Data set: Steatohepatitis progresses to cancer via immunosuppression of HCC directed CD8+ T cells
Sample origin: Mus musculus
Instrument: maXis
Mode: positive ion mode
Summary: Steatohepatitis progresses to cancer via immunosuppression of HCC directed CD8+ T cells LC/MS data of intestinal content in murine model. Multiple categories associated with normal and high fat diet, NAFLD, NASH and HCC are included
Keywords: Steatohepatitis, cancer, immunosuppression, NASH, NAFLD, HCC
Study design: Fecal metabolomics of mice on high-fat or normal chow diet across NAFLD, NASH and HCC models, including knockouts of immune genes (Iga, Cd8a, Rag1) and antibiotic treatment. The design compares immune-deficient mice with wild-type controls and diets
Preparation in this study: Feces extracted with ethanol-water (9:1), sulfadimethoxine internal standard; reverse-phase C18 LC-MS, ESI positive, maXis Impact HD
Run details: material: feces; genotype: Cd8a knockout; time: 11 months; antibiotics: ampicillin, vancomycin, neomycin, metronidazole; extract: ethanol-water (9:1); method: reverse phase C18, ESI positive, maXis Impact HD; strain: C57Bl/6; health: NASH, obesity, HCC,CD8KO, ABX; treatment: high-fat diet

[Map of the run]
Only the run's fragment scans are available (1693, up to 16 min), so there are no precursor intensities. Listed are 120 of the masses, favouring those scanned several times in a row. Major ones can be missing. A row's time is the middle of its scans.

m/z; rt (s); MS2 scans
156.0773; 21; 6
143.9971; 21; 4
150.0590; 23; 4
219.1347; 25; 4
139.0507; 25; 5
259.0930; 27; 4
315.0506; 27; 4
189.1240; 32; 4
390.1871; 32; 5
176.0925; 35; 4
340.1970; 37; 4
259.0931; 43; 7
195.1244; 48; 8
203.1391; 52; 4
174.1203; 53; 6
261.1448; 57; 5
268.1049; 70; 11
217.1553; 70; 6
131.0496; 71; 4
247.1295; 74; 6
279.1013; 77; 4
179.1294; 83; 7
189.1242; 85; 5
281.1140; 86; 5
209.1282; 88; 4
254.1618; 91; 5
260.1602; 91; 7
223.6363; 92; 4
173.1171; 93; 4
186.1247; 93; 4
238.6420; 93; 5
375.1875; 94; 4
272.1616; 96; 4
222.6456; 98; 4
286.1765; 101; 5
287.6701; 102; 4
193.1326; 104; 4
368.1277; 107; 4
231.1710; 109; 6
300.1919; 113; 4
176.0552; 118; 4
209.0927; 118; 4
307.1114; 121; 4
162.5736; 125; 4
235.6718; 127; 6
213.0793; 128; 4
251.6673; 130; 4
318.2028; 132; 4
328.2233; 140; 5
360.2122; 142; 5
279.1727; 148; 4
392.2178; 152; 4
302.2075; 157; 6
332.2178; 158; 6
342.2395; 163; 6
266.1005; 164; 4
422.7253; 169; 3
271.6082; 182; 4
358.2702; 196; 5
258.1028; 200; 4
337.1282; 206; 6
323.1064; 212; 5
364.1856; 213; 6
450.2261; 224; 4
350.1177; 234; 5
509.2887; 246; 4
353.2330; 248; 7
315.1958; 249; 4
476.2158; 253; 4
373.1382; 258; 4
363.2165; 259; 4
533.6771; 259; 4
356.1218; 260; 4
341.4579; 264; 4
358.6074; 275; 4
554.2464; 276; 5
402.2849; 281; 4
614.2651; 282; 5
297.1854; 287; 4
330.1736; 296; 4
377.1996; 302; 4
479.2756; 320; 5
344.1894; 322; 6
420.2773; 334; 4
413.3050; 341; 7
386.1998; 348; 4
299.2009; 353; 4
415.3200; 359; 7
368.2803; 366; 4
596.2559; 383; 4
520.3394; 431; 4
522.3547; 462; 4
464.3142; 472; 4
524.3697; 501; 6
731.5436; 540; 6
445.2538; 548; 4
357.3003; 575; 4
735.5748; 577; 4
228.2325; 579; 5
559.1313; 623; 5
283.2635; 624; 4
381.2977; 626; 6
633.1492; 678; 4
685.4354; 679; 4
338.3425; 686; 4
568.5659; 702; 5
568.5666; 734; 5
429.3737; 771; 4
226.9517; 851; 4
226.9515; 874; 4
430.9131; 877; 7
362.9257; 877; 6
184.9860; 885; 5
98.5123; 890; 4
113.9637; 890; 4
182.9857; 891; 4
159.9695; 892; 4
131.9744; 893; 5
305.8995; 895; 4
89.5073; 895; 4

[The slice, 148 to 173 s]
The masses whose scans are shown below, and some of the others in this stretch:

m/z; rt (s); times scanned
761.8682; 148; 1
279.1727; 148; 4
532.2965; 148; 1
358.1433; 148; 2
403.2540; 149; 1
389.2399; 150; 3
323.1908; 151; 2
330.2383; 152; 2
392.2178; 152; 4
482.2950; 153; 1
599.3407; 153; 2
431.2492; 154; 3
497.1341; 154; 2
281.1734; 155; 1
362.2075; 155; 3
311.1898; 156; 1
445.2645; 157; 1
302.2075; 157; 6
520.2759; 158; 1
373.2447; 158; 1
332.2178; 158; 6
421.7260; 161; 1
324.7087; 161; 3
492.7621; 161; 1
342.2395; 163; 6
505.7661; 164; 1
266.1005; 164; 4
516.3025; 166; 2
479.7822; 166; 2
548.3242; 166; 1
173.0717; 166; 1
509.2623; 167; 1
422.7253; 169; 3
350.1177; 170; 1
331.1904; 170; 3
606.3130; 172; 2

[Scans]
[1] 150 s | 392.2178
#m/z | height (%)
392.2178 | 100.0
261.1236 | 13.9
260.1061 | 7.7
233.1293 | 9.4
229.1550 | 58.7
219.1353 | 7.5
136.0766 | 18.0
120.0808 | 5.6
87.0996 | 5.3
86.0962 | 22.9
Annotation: [M+H]+ of C20H29N3O5; a weak lead is Tyr-Pro-Ile, CCC(C)C(NC(=O)C1CCCN1C(=O)C(N)Cc1ccc(O)cc1)C(=O)O or something close to it.
Chance of each structure for C20H29N3O5 [M+H]+: Tyr-Pro-Ile, CCC(C)C(NC(=O)C1CCCN1C(=O)C(N)Cc1ccc(O)cc1)C(=O)O: 0.07; Tyr-Pro-Leu, CC(C)CC(NC(=O)C1CCCN1C(=O)C(N)Cc1ccc(O)cc1)C(=O)O: 0.04; none of these: 0.89
Peak formulas, by exact mass: 86.0962: C5H12N+; 120.0808: C8H10N+; 136.0766: C8H10NO+; 219.1353: C9H19N2O4+ loss of C11H11NO; 229.1550: C11H21N2O3+ loss of C9H9NO2; 233.1293: C13H17N2O2+ loss of C7H13NO3; 260.1061: C18H14NO+; 261.1236: C14H17N2O3+ loss of C6H13NO2; 392.2178: precursor

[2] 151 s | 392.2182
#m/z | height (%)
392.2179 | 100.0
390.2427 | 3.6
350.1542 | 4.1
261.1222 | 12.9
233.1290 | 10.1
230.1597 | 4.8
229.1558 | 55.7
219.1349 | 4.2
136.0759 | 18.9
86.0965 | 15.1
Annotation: [M+H]+ of C20H29N3O5; a weak lead is Tyr-Pro-Ile, CCC(C)C(NC(=O)C1CCCN1C(=O)C(N)Cc1ccc(O)cc1)C(=O)O or something close to it.
Chance of each structure for C20H29N3O5 [M+H]+: Tyr-Pro-Ile, CCC(C)C(NC(=O)C1CCCN1C(=O)C(N)Cc1ccc(O)cc1)C(=O)O: 0.07; Tyr-Pro-Leu, CC(C)CC(NC(=O)C1CCCN1C(=O)C(N)Cc1ccc(O)cc1)C(=O)O: 0.04; none of these: 0.89
Peak formulas, by exact mass: 86.0965: C5H12N+; 136.0759: C8H10NO+; 219.1349: C9H19N2O4+ loss of C11H11NO; 229.1558: C11H21N2O3+ loss of C9H9NO2; 233.1290: C13H17N2O2+ loss of C7H13NO3; 261.1222: C14H17N2O3+ loss of C6H13NO2; 392.2179: precursor

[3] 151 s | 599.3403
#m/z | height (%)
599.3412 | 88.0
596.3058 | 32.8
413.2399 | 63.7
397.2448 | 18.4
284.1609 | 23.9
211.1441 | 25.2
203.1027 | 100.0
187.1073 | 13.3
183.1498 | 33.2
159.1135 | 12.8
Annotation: Likely formula C27H46N6O9 ([M+H]+, ion C27H47N6O9+). Likely class: Polypeptides.
Peak formulas, by exact mass: 159.1135: C7H15N2O2+; 183.1498: C10H19N2O+; 187.1073: C8H15N2O3+; 211.1441: C11H19N2O2+; 284.1609: C13H22N3O4+; 599.3412: precursor

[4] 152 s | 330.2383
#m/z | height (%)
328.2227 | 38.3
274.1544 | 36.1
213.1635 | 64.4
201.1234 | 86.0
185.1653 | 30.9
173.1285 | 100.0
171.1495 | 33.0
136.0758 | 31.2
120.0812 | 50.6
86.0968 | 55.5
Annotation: Likely formula C16H31N3O4 ([M+H]+, ion C16H32N3O4+).
Peak formulas, by exact mass: 86.0968: C5H12N+; 120.0812: C8H10N+; 136.0758: C8H10NO+; 171.1495: C9H19N2O+ loss of C7H13NO3; 173.1285: C8H17N2O2+ loss of C8H15NO2; 185.1653: C10H21N2O+ loss of C6H11NO3; 201.1234: C9H17N2O3+ loss of C7H15NO

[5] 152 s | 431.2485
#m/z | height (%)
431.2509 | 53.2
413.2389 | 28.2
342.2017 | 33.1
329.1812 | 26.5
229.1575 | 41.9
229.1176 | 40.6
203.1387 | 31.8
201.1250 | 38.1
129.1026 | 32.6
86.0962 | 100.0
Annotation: Likely formula C19H34N4O7 ([M+H]+, ion C19H35N4O7+).
Peak formulas, by exact mass: 86.0962: C5H12N+; 129.1026: C6H13N2O+; 201.1250: C9H17N2O3+; 203.1387: C9H19N2O3+; 229.1176: C10H17N2O4+; 229.1575: C16H21O+; 329.1812: C14H25N4O5+ loss of C5H10O2; 342.2017: C16H28N3O5+ loss of C3H7NO2; 413.2389: C19H33N4O6+ loss of H2O; 431.2509: precursor

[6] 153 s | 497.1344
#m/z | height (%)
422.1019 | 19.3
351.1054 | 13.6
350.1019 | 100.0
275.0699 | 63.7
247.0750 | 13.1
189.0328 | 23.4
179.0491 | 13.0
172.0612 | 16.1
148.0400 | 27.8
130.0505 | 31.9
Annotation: Likely formula C20H24N4O9S ([M+H]+, ion C20H25N4O9S+). Likely class: Carboxylic acids and derivatives.
Peak formulas, by exact mass: 130.0505: C5H8NO3+; 148.0400: C8H6NO2+; 172.0612: C7H10NO4+; 422.1019: C18H20N3O7S+ loss of C2H5NO2

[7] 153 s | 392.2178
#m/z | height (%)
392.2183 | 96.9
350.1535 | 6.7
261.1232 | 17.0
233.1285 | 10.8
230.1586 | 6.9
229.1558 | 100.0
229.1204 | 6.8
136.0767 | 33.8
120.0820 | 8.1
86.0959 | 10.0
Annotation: [M+H]+ of C20H29N3O5; a weak lead is Tyr-Pro-Ile, CCC(C)C(NC(=O)C1CCCN1C(=O)C(N)Cc1ccc(O)cc1)C(=O)O or something close to it.
Chance of each structure for C20H29N3O5 [M+H]+: Tyr-Pro-Ile, CCC(C)C(NC(=O)C1CCCN1C(=O)C(N)Cc1ccc(O)cc1)C(=O)O: 0.10; none of these: 0.90
Peak formulas, by exact mass: 86.0959: C5H12N+; 120.0820: C8H10N+; 136.0767: C8H10NO+; 229.1558: C11H21N2O3+ loss of C9H9NO2; 233.1285: C13H17N2O2+ loss of C7H13NO3; 261.1232: C14H17N2O3+ loss of C6H13NO2; 392.2183: precursor

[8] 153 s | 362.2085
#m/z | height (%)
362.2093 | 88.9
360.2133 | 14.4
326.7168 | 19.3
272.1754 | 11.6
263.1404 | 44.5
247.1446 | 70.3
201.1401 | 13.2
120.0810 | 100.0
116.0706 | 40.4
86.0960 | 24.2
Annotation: [M+H]+ of C19H27N3O4; a weak lead is Val-Phe-Pro, CC(C)C(N)C(=O)NC(Cc1ccccc1)C(=O)N1CCCC1C(=O)O or something close to it. Likely class: Carboxylic acids and derivatives.
Peak formulas, by exact mass: 86.0960: C5H12N+; 116.0706: C5H10NO2+; 120.0810: C8H10N+; 201.1401: C13H17N2+ loss of C6H11NO4; 247.1446: C14H19N2O2+ loss of C5H9NO2; 263.1404: C14H19N2O3+ loss of C5H9NO; 272.1754: C16H22N3O+ loss of C3H6O3; 362.2093: precursor

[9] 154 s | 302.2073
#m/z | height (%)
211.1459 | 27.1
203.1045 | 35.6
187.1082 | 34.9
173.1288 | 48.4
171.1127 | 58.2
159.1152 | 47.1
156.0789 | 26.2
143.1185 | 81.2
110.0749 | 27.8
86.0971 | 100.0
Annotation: Likely formula C14H27N3O4 ([M+H]+, ion C14H28N3O4+). A better scan would help confirm this.
Chance of each structure for C14H27N3O4 [M+H]+: Ala-Leu-Val, CC(C)CC(NC(=O)C(C)N)C(=O)NC(C(=O)O)C(C)C: 0.16; Ala-Ile-Val, CCC(C)C(NC(=O)C(C)N)C(=O)NC(C(=O)O)C(C)C: 0.08; Ala-Val-Leu, CC(C)CC(NC(=O)C(NC(=O)C(C)N)C(C)C)C(=O)O: 0.03; none of these: 0.73
Peak formulas, by exact mass: 86.0971: C5H12N+; 143.1185: C7H15N2O+ loss of C7H13NO3; 159.1152: C12H15+; 171.1127: C8H15N2O2+ loss of C6H13NO2; 173.1288: C8H17N2O2+ loss of C6H11NO2; 187.1082: C8H15N2O3+ loss of C6H13NO; 211.1459: C11H19N2O2+ loss of C3H9NO2

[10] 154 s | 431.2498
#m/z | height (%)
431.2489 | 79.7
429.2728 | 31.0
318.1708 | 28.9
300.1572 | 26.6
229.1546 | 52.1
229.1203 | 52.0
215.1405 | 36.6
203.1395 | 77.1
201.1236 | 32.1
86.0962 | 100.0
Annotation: Likely formula C19H34N4O7 ([M+H]+, ion C19H35N4O7+).
Peak formulas, by exact mass: 86.0962: C5H12N+; 201.1236: C9H17N2O3+; 203.1395: C9H19N2O3+; 215.1405: C10H19N2O3+; 229.1546: C11H21N2O3+; 318.1708: C18H24NO4+; 431.2489: precursor

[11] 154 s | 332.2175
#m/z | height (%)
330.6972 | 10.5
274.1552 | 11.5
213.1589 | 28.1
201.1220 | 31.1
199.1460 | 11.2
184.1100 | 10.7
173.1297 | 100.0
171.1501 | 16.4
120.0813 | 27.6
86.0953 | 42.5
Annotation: Likely formula C15H29N3O5 ([M+H]+, ion C15H30N3O5+). A better scan would help confirm this.
Peak formulas, by exact mass: 86.0953: C5H12N+; 120.0813: C8H10N+; 171.1501: C9H19N2O+ loss of C6H11NO4; 173.1297: C8H17N2O2+ loss of C7H13NO3; 199.1460: C10H19N2O2+ loss of C5H11NO3; 201.1220: C9H17N2O3+ loss of C6H13NO2; 213.1589: C11H21N2O2+ loss of C4H9NO3

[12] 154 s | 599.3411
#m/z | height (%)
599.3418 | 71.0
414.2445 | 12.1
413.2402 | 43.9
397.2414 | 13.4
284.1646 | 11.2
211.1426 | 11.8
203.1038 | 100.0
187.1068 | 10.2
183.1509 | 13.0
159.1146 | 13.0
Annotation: Likely formula C27H46N6O9 ([M+H]+, ion C27H47N6O9+). Likely class: Polypeptides.
Peak formulas, by exact mass: 183.1509: C10H19N2O+; 187.1068: C8H15N2O3+; 284.1646: C18H22NO2+; 599.3418: precursor

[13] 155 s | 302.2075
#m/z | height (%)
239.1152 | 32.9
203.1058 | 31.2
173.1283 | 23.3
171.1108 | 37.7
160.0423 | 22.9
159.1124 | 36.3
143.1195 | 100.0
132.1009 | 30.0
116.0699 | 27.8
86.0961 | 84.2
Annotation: Likely formula C14H27N3O4 ([M+H]+, ion C14H28N3O4+). A better scan would help confirm this.
Chance of each structure for C14H27N3O4 [M+H]+: Ala-Leu-Val, CC(C)CC(NC(=O)C(C)N)C(=O)NC(C(=O)O)C(C)C: 0.15; Ala-Ile-Val, CCC(C)C(NC(=O)C(C)N)C(=O)NC(C(=O)O)C(C)C: 0.08; Ala-Val-Leu, CC(C)CC(NC(=O)C(NC(=O)C(C)N)C(C)C)C(=O)O: 0.03; none of these: 0.74
Peak formulas, by exact mass: 86.0961: C5H12N+; 116.0699: C5H10NO2+ loss of C9H18N2O2; 132.1009: C6H14NO2+ loss of C8H14N2O2; 143.1195: C7H15N2O+ loss of C7H13NO3; 159.1124: C7H15N2O2+ loss of C7H13NO2; 173.1283: C8H17N2O2+ loss of C6H11NO2

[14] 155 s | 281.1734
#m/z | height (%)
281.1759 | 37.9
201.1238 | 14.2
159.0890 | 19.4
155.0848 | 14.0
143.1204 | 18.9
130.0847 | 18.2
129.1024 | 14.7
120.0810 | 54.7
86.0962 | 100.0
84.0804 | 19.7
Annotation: By mass alone: 86.0962 C5H12N+, 84.0804 C5H10N+. Often a marker: 86.0962 (leucine or isoleucine immonium), 84.0804 (lysine or pipecolate immonium); isomers are possible.

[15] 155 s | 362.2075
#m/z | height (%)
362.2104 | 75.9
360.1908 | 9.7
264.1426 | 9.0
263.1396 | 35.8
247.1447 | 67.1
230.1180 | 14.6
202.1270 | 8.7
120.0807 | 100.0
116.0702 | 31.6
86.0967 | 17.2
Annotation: [M+H]+ of C19H27N3O4; a weak lead is Val-Phe-Pro, CC(C)C(N)C(=O)NC(Cc1ccccc1)C(=O)N1CCCC1C(=O)O or something close to it. Likely class: Carboxylic acids and derivatives.
Peak formulas, by exact mass: 86.0967: C5H12N+; 116.0702: C5H10NO2+; 120.0807: C8H10N+; 230.1180: C14H16NO2+ loss of C5H12N2O2; 247.1447: C14H19N2O2+ loss of C5H9NO2; 263.1396: C14H19N2O3+ loss of C5H9NO; 362.2104: precursor

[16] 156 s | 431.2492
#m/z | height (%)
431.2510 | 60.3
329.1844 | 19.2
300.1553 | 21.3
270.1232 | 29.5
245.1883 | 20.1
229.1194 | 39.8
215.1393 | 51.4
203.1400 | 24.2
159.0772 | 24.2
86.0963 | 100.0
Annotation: Likely formula C19H34N4O7 ([M+H]+, ion C19H35N4O7+). A better scan would help confirm this.
Peak formulas, by exact mass: 86.0963: C5H12N+; 159.0772: C6H11N2O3+; 203.1400: C9H19N2O3+; 215.1393: C10H19N2O3+; 229.1194: C10H17N2O4+; 300.1553: C13H22N3O5+ loss of C6H13NO2; 329.1844: C14H25N4O5+ loss of C5H10O2; 431.2510: precursor

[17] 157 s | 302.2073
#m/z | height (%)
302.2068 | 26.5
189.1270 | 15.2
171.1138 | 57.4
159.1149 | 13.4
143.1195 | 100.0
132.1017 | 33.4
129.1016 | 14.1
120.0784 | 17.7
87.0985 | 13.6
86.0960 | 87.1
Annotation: Likely formula C14H27N3O4 ([M+H]+, ion C14H28N3O4+).
Chance of each structure for C14H27N3O4 [M+H]+: Gly-Ile-Ile, CCC(C)C(NC(=O)C(NC(=O)CN)C(C)CC)C(=O)O: 0.17; Gly-Leu-Ile, CCC(C)C(NC(=O)C(CC(C)C)NC(=O)CN)C(=O)O: 0.05; Gly-Ile-Leu, CCC(C)C(NC(=O)CN)C(=O)NC(CC(C)C)C(=O)O: 0.04; none of these: 0.74
Peak formulas, by exact mass: 86.0960: C5H12N+; 129.1016: C6H13N2O+ loss of C8H15NO3; 132.1017: C6H14NO2+ loss of C8H14N2O2; 143.1195: C7H15N2O+ loss of C7H13NO3; 171.1138: C8H15N2O2+ loss of C6H13NO2; 189.1270: C13H17O+; 302.2068: precursor

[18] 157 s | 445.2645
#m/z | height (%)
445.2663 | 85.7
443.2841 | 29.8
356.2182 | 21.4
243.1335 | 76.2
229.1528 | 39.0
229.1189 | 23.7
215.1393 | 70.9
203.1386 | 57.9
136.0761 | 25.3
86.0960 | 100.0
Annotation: Likely formula C20H36N4O7 ([M+H]+, ion C20H37N4O7+).
Peak formulas, by exact mass: 86.0960: C5H12N+; 136.0761: C8H10NO+; 203.1386: C9H19N2O3+; 215.1393: C10H19N2O3+; 229.1189: C10H17N2O4+; 229.1528: C11H21N2O3+; 243.1335: C11H19N2O4+; 356.2182: C17H30N3O5+ loss of C3H7NO2; 445.2663: precursor

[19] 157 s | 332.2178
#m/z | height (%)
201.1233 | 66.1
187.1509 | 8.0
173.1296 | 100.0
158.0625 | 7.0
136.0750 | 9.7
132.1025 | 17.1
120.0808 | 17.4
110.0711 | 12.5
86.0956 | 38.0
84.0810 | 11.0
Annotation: Likely formula C15H29N3O5 ([M+H]+, ion C15H30N3O5+). Likely class: Carboxylic acids and derivatives.
Chance of each structure for C15H29N3O5 [M+H]+: Ser-Leu-Leu, CC(C)CC(NC(=O)C(CC(C)C)NC(=O)C(N)CO)C(=O)O: 0.23; Ser-Leu-Ile, CCC(C)C(NC(=O)C(CC(C)C)NC(=O)C(N)CO)C(=O)O: 0.09; Ser-Ile-Leu, CCC(C)C(NC(=O)C(N)CO)C(=O)NC(CC(C)C)C(=O)O: 0.07; Ser-Ile-Ile, CCC(C)C(NC(=O)C(NC(=O)C(N)CO)C(C)CC)C(=O)O: 0.05; none of these: 0.56
Peak formulas, by exact mass: 84.0810: C5H10N+; 86.0956: C5H12N+; 110.0711: C5H8N3+; 120.0808: C8H10N+; 132.1025: C6H14NO2+; 136.0750: C8H10NO+; 173.1296: C8H17N2O2+ loss of C7H13NO3; 201.1233: C9H17N2O3+ loss of C6H13NO2

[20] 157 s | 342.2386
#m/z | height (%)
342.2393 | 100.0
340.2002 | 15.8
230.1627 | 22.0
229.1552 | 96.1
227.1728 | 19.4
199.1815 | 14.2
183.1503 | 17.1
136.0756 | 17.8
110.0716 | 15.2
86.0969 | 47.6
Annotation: Likely formula C17H31N3O4 ([M+H]+, ion C17H32N3O4+).
Peak formulas, by exact mass: 86.0969: C5H12N+; 110.0716: C5H8N3+; 136.0756: C8H10NO+; 183.1503: C10H19N2O+ loss of C7H13NO3; 199.1815: C11H23N2O+ loss of C6H9NO3; 227.1728: C12H23N2O2+ loss of C5H9NO2; 229.1552: C11H21N2O3+ loss of C6H11NO; 342.2393: precursor

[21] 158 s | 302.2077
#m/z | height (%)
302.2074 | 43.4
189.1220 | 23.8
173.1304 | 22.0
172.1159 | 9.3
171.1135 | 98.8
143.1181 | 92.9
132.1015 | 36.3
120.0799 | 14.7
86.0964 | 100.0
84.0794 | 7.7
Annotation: Likely formula C14H27N3O4 ([M+H]+, ion C14H28N3O4+).
Chance of each structure for C14H27N3O4 [M+H]+: Gly-Leu-Ile, CCC(C)C(NC(=O)C(CC(C)C)NC(=O)CN)C(=O)O: 0.07; Gly-Leu-Leu, CC(C)CC(NC(=O)C(CC(C)C)NC(=O)CN)C(=O)O: 0.05; CC(C)CC(N)C(=O)NCC(=O)NC(CC(C)C)C(=O)O: 0.04; Gly-Ile-Leu, CCC(C)C(NC(=O)CN)C(=O)NC(CC(C)C)C(=O)O: 0.04; Gly-Ile-Ile, CCC(C)C(NC(=O)C(NC(=O)CN)C(C)CC)C(=O)O: 0.04; none of these: 0.76
Peak formulas, by exact mass: 84.0794: C5H10N+; 86.0964: C5H12N+; 120.0799: C8H10N+; 132.1015: C6H14NO2+ loss of C8H14N2O2; 143.1181: C7H15N2O+ loss of C7H13NO3; 171.1135: C8H15N2O2+ loss of C6H13NO2; 189.1220: C8H17N2O3+ loss of C6H11NO; 302.2074: precursor

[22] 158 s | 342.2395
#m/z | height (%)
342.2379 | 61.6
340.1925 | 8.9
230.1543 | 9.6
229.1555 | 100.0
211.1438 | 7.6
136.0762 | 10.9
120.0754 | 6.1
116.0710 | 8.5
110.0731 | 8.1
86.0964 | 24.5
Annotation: Likely diprotin A, CCC(C)C(N)C(=O)N1CCCC1C(=O)NC(C(=O)O)C(C)CC or a close isomer (C17H31N3O4, [M+H]+). Likely class: Carboxylic acids and derivatives.
Chance of each structure for C17H31N3O4 [M+H]+: diprotin A, CCC(C)C(N)C(=O)N1CCCC1C(=O)NC(C(=O)O)C(C)CC: 0.31; Leu-Pro-Ile, CCC(C)C(NC(=O)C1CCCN1C(=O)C(N)CC(C)C)C(=O)O: 0.06; Ile-Pro-Leu, CCC(C)C(N)C(=O)N1CCCC1C(=O)NC(CC(C)C)C(=O)O: 0.04; Leu-Pro-Leu, CC(C)CC(N)C(=O)N1CCCC1C(=O)NC(CC(C)C)C(=O)O: 0.03; none of these: 0.56
Peak formulas, by exact mass: 86.0964: C5H12N+; 116.0710: C5H10NO2+; 120.0754: C3H10N3O2+; 136.0762: C8H10NO+; 211.1438: C11H19N2O2+ loss of C6H13NO2; 229.1555: C11H21N2O3+ loss of C6H11NO; 230.1543: C15H20NO+; 342.2379: precursor

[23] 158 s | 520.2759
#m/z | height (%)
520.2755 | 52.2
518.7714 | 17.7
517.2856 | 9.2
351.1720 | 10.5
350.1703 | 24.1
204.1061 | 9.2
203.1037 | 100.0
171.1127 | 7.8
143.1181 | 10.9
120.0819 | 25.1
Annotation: Likely formula C25H37N5O7 ([M+H]+, ion C25H38N5O7+). Likely class: Polypeptides.
Peak formulas, by exact mass: 120.0819: C8H10N+; 143.1181: C7H15N2O+; 171.1127: C8H15N2O2+; 203.1037: C8H15N2O4+; 520.2755: precursor

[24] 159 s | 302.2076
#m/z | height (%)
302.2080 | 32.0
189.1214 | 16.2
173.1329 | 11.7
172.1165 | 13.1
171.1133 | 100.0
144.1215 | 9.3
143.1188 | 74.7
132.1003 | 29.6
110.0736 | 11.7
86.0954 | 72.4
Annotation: Likely formula C14H27N3O4 ([M+H]+, ion C14H28N3O4+).
Chance of each structure for C14H27N3O4 [M+H]+: Gly-Ile-Ile, CCC(C)C(NC(=O)C(NC(=O)CN)C(C)CC)C(=O)O: 0.17; Gly-Leu-Ile, CCC(C)C(NC(=O)C(CC(C)C)NC(=O)CN)C(=O)O: 0.05; Gly-Ile-Leu, CCC(C)C(NC(=O)CN)C(=O)NC(CC(C)C)C(=O)O: 0.04; none of these: 0.74
Peak formulas, by exact mass: 86.0954: C5H12N+; 132.1003: C6H14NO2+ loss of C8H14N2O2; 143.1188: C7H15N2O+ loss of C7H13NO3; 171.1133: C8H15N2O2+ loss of C6H13NO2; 173.1329: C13H17+; 189.1214: C8H17N2O3+ loss of C6H11NO; 302.2080: precursor

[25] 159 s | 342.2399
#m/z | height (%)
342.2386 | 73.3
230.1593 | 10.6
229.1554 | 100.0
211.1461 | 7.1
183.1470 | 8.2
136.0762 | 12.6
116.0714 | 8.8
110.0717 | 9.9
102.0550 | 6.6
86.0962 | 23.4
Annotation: Likely diprotin A, CCC(C)C(N)C(=O)N1CCCC1C(=O)NC(C(=O)O)C(C)CC or a close isomer (C17H31N3O4, [M+H]+). Likely class: Carboxylic acids and derivatives.
Chance of each structure for C17H31N3O4 [M+H]+: diprotin A, CCC(C)C(N)C(=O)N1CCCC1C(=O)NC(C(=O)O)C(C)CC: 0.31; Leu-Pro-Ile, CCC(C)C(NC(=O)C1CCCN1C(=O)C(N)CC(C)C)C(=O)O: 0.06; Ile-Pro-Leu, CCC(C)C(N)C(=O)N1CCCC1C(=O)NC(CC(C)C)C(=O)O: 0.04; Leu-Pro-Leu, CC(C)CC(N)C(=O)N1CCCC1C(=O)NC(CC(C)C)C(=O)O: 0.03; none of these: 0.56
Peak formulas, by exact mass: 86.0962: C5H12N+; 102.0550: C4H8NO2+; 110.0717: C5H8N3+; 116.0714: C5H10NO2+; 136.0762: C8H10NO+; 229.1554: C11H21N2O3+ loss of C6H11NO; 342.2386: precursor

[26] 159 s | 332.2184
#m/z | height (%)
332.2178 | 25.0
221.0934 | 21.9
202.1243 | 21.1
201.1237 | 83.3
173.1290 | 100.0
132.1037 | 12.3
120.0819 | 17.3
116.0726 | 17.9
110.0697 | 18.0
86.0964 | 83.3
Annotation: Likely formula C15H29N3O5 ([M+H]+, ion C15H30N3O5+). Likely class: Carboxylic acids and derivatives.
Chance of each structure for C15H29N3O5 [M+H]+: Ser-Leu-Leu, CC(C)CC(NC(=O)C(CC(C)C)NC(=O)C(N)CO)C(=O)O: 0.23; Ser-Leu-Ile, CCC(C)C(NC(=O)C(CC(C)C)NC(=O)C(N)CO)C(=O)O: 0.09; Ser-Ile-Leu, CCC(C)C(NC(=O)C(N)CO)C(=O)NC(CC(C)C)C(=O)O: 0.07; Ser-Ile-Ile, CCC(C)C(NC(=O)C(NC(=O)C(N)CO)C(C)CC)C(=O)O: 0.05; none of these: 0.56
Peak formulas, by exact mass: 86.0964: C5H12N+; 110.0697: C5H8N3+; 120.0819: C8H10N+; 173.1290: C8H17N2O2+ loss of C7H13NO3; 201.1237: C9H17N2O3+ loss of C6H13NO2; 332.2178: precursor

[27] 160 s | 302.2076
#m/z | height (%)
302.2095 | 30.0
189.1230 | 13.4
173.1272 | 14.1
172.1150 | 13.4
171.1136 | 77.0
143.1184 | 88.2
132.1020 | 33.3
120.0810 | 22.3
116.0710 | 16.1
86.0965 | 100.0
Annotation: Likely formula C14H27N3O4 ([M+H]+, ion C14H28N3O4+).
Chance of each structure for C14H27N3O4 [M+H]+: Gly-Leu-Ile, CCC(C)C(NC(=O)C(CC(C)C)NC(=O)CN)C(=O)O: 0.07; Gly-Leu-Leu, CC(C)CC(NC(=O)C(CC(C)C)NC(=O)CN)C(=O)O: 0.05; CC(C)CC(N)C(=O)NCC(=O)NC(CC(C)C)C(=O)O: 0.04; Gly-Ile-Leu, CCC(C)C(NC(=O)CN)C(=O)NC(CC(C)C)C(=O)O: 0.04; Gly-Ile-Ile, CCC(C)C(NC(=O)C(NC(=O)CN)C(C)CC)C(=O)O: 0.04; none of these: 0.76
Peak formulas, by exact mass: 86.0965: C5H12N+; 116.0710: C5H10NO2+ loss of C9H18N2O2; 120.0810: C8H10N+; 132.1020: C6H14NO2+ loss of C8H14N2O2; 143.1184: C7H15N2O+ loss of C7H13NO3; 171.1136: C8H15N2O2+ loss of C6H13NO2; 173.1272: C8H17N2O2+ loss of C6H11NO2; 189.1230: C8H17N2O3+ loss of C6H11NO; 302.2095: precursor

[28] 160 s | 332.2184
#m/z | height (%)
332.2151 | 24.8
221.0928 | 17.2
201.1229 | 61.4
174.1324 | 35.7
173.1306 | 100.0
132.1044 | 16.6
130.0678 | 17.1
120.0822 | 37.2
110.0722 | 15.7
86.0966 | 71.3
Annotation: Likely formula C15H29N3O5 ([M+H]+, ion C15H30N3O5+). Likely class: Carboxylic acids and derivatives.
Chance of each structure for C15H29N3O5 [M+H]+: Ser-Leu-Leu, CC(C)CC(NC(=O)C(CC(C)C)NC(=O)C(N)CO)C(=O)O: 0.23; Ser-Leu-Ile, CCC(C)C(NC(=O)C(CC(C)C)NC(=O)C(N)CO)C(=O)O: 0.09; Ser-Ile-Leu, CCC(C)C(NC(=O)C(N)CO)C(=O)NC(CC(C)C)C(=O)O: 0.07; Ser-Ile-Ile, CCC(C)C(NC(=O)C(NC(=O)C(N)CO)C(C)CC)C(=O)O: 0.05; none of these: 0.56
Peak formulas, by exact mass: 86.0966: C5H12N+; 110.0722: C5H8N3+; 120.0822: C8H10N+; 173.1306: C13H17+; 201.1229: C9H17N2O3+ loss of C6H13NO2; 332.2151: precursor

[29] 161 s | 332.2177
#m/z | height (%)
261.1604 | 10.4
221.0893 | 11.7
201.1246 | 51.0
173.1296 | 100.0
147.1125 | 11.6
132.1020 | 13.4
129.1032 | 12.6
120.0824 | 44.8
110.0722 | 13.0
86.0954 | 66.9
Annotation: Likely formula C15H29N3O5 ([M+H]+, ion C15H30N3O5+). Likely class: Carboxylic acids and derivatives.
Chance of each structure for C15H29N3O5 [M+H]+: Ser-Leu-Leu, CC(C)CC(NC(=O)C(CC(C)C)NC(=O)C(N)CO)C(=O)O: 0.23; Ser-Leu-Ile, CCC(C)C(NC(=O)C(CC(C)C)NC(=O)C(N)CO)C(=O)O: 0.09; Ser-Ile-Leu, CCC(C)C(NC(=O)C(N)CO)C(=O)NC(CC(C)C)C(=O)O: 0.07; Ser-Ile-Ile, CCC(C)C(NC(=O)C(NC(=O)C(N)CO)C(C)CC)C(=O)O: 0.05; none of these: 0.56
Peak formulas, by exact mass: 86.0954: C5H12N+; 110.0722: C5H8N3+; 120.0824: C8H10N+; 129.1032: C6H13N2O+; 132.1020: C6H14NO2+; 147.1125: C6H15N2O2+ loss of C9H15NO3; 173.1296: C8H17N2O2+ loss of C7H13NO3; 201.1246: C9H17N2O3+ loss of C6H13NO2; 261.1604: C15H21N2O2+

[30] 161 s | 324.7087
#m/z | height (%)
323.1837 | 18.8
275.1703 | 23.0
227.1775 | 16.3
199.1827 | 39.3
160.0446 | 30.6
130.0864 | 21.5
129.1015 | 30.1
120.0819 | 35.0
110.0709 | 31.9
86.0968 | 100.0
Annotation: By mass alone: 86.0968 C5H12N+. Often a marker: 86.0968 (leucine or isoleucine immonium); isomers are possible.

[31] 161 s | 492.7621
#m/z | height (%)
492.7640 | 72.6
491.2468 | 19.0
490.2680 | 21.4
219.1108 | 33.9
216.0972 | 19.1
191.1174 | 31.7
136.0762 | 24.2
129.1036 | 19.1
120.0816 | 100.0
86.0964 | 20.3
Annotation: By mass alone: 129.1036 C6H13N2O+, 86.0964 C5H12N+. Often a marker: 86.0964 (leucine or isoleucine immonium); isomers are possible.

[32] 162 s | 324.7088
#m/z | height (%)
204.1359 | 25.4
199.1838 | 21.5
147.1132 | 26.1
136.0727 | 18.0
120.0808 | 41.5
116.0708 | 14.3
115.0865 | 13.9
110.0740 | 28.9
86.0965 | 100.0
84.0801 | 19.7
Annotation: By mass alone: 116.0708 C5H10NO2+, 115.0865 C5H11N2O+, 86.0965 C5H12N+, 84.0801 C5H10N+. Often a marker: 86.0965 (leucine or isoleucine immonium), 84.0801 (lysine or pipecolate immonium); isomers are possible.

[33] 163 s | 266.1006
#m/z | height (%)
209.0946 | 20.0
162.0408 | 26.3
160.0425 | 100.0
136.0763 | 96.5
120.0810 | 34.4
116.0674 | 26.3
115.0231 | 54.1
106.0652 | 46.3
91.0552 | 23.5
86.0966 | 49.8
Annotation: Ion formula probably C11H17NNaO5+. Another ion of the same compound would help confirm this.
Peak formulas, by exact mass: 86.0966: C5H12N+ loss of C6H5NaO5; 91.0552: C7H7+ loss of C4H10NNaO5; 106.0652: C7H8N+ loss of C4H9NaO5; 120.0810: C8H10N+ loss of C3H7NaO5; 136.0763: C8H10NO+ loss of C3H7NaO4; 162.0408: C5H8NO5+ loss of C6H9Na

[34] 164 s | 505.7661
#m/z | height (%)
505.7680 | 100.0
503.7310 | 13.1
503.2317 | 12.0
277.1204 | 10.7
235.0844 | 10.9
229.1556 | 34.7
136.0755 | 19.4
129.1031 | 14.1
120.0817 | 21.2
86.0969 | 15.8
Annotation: By mass alone: 86.0969 C5H12N+. Often a marker: 86.0969 (leucine or isoleucine immonium); isomers are possible.

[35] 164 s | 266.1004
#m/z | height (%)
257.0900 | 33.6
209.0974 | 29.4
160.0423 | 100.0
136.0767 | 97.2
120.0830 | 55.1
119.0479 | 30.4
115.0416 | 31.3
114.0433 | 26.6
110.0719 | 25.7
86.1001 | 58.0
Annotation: Ion formula probably C11H17NNaO5+. Another ion of the same compound would help confirm this. Much of the strong signal is not assigned to this ion.

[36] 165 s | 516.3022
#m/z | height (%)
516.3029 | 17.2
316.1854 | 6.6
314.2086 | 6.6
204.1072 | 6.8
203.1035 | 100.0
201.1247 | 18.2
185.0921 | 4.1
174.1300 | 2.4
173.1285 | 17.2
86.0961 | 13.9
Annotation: Likely formula C23H41N5O8 ([M+H]+, ion C23H42N5O8+). Likely class: Polypeptides.
Peak formulas, by exact mass: 86.0961: C5H12N+; 173.1285: C8H17N2O2+; 185.0921: C8H13N2O3+; 201.1247: C9H17N2O3+; 203.1035: C8H15N2O4+; 516.3029: precursor

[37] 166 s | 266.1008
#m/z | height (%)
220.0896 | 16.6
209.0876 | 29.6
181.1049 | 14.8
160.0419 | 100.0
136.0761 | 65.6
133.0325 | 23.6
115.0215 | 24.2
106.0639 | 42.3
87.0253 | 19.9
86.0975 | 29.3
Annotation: Ion formula probably C11H17NNaO5+. Another ion of the same compound would help confirm this. Much of the strong signal is not assigned to this ion.

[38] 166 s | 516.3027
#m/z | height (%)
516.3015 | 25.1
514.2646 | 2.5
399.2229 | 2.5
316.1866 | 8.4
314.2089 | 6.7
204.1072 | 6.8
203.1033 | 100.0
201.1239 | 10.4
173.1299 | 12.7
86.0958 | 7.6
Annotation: Likely formula C23H41N5O8 ([M+H]+, ion C23H42N5O8+). Likely class: Polypeptides.
Peak formulas, by exact mass: 86.0958: C5H12N+; 173.1299: C8H17N2O2+; 201.1239: C9H17N2O3+; 203.1033: C8H15N2O4+; 316.1866: C14H26N3O5+; 516.3015: precursor

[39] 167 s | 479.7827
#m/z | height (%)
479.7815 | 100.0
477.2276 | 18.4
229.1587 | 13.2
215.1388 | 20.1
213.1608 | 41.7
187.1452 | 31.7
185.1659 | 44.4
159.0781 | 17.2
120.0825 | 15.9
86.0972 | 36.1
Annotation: By mass alone: 86.0972 C5H12N+. Often a marker: 86.0972 (leucine or isoleucine immonium); isomers are possible.

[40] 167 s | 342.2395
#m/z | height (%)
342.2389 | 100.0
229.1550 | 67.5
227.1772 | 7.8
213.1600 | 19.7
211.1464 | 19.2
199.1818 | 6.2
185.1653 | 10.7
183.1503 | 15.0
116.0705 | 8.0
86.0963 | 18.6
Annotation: [M+H]+ of C17H31N3O4; a weak lead is diprotin A, CCC(C)C(N)C(=O)N1CCCC1C(=O)NC(C(=O)O)C(C)CC or something close to it. Likely class: Carboxylic acids and derivatives.
Chance of each structure for C17H31N3O4 [M+H]+: diprotin A, CCC(C)C(N)C(=O)N1CCCC1C(=O)NC(C(=O)O)C(C)CC: 0.16; none of these: 0.84
Peak formulas, by exact mass: 86.0963: C5H12N+; 116.0705: C5H10NO2+; 183.1503: C10H19N2O+ loss of C7H13NO3; 185.1653: C10H21N2O+ loss of C7H11NO3; 199.1818: C11H23N2O+ loss of C6H9NO3; 211.1464: C16H19+; 213.1600: C11H21N2O2+ loss of C6H11NO2; 227.1772: C12H23N2O2+ loss of C5H9NO2; 229.1550: C11H21N2O3+ loss of C6H11NO; 342.2389: precursor

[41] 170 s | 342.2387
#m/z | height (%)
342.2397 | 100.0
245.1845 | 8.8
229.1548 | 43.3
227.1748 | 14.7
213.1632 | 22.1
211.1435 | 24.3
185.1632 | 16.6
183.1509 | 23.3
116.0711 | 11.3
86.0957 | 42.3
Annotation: [M+H]+ of C17H31N3O4; a weak lead is diprotin A, CCC(C)C(N)C(=O)N1CCCC1C(=O)NC(C(=O)O)C(C)CC or something close to it. Likely class: Carboxylic acids and derivatives.
Chance of each structure for C17H31N3O4 [M+H]+: diprotin A, CCC(C)C(N)C(=O)N1CCCC1C(=O)NC(C(=O)O)C(C)CC: 0.15; none of these: 0.85
Peak formulas, by exact mass: 86.0957: C5H12N+; 116.0711: C5H10NO2+; 183.1509: C10H19N2O+ loss of C7H13NO3; 185.1632: C10H21N2O+ loss of C7H11NO3; 211.1435: C11H19N2O2+ loss of C6H13NO2; 213.1632: C16H21+; 227.1748: C12H23N2O2+ loss of C5H9NO2; 229.1548: C11H21N2O3+ loss of C6H11NO; 245.1845: C12H25N2O3+ loss of C5H7NO; 342.2397: precursor

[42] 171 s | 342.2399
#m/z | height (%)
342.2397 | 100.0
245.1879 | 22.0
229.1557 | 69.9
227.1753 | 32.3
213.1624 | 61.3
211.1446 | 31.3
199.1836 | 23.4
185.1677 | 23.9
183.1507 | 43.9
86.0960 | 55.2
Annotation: [M+H]+ of C17H31N3O4; a weak lead is diprotin A, CCC(C)C(N)C(=O)N1CCCC1C(=O)NC(C(=O)O)C(C)CC or something close to it. Likely class: Carboxylic acids and derivatives.
Chance of each structure for C17H31N3O4 [M+H]+: diprotin A, CCC(C)C(N)C(=O)N1CCCC1C(=O)NC(C(=O)O)C(C)CC: 0.15; none of these: 0.85
Peak formulas, by exact mass: 86.0960: C5H12N+; 183.1507: C10H19N2O+ loss of C7H13NO3; 211.1446: C11H19N2O2+ loss of C6H13NO2; 213.1624: C16H21+; 227.1753: C12H23N2O2+ loss of C5H9NO2; 229.1557: C11H21N2O3+ loss of C6H11NO; 245.1879: C12H25N2O3+ loss of C5H7NO; 342.2397: precursor

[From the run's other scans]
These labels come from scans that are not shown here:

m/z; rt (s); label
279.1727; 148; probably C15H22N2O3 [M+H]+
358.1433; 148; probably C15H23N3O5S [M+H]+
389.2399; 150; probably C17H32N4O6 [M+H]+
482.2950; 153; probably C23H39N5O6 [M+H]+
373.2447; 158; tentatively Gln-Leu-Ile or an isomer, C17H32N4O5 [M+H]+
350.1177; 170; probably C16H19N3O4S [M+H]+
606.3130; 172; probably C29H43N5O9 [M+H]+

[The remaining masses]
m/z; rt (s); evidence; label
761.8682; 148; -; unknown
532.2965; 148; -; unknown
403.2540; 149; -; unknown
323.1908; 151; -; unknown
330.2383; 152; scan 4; probably C16H31N3O4 [M+H]+
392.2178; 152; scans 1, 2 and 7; tentatively Tyr-Pro-Ile or an isomer, C20H29N3O5 [M+H]+
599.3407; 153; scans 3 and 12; probably C27H46N6O9 [M+H]+
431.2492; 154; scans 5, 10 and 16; probably C19H34N4O7 [M+H]+
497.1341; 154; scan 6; probably C20H24N4O9S [M+H]+
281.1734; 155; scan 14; unknown
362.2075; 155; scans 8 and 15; tentatively Val-Phe-Pro or an isomer, C19H27N3O4 [M+H]+
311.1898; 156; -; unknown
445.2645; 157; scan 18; probably C20H36N4O7 [M+H]+
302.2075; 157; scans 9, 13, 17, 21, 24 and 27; probably C14H27N3O4 [M+H]+
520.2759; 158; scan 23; probably C25H37N5O7 [M+H]+
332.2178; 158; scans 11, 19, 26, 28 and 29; probably C15H29N3O5 [M+H]+
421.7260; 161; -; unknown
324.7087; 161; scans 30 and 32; unknown
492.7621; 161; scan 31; unknown
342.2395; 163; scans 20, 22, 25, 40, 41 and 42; likely diprotin A or an isomer, C17H31N3O4 [M+H]+
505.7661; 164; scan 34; unknown
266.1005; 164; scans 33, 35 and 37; tentatively C11H17NNaO5+
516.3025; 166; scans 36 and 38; probably C23H41N5O8 [M+H]+
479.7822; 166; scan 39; unknown
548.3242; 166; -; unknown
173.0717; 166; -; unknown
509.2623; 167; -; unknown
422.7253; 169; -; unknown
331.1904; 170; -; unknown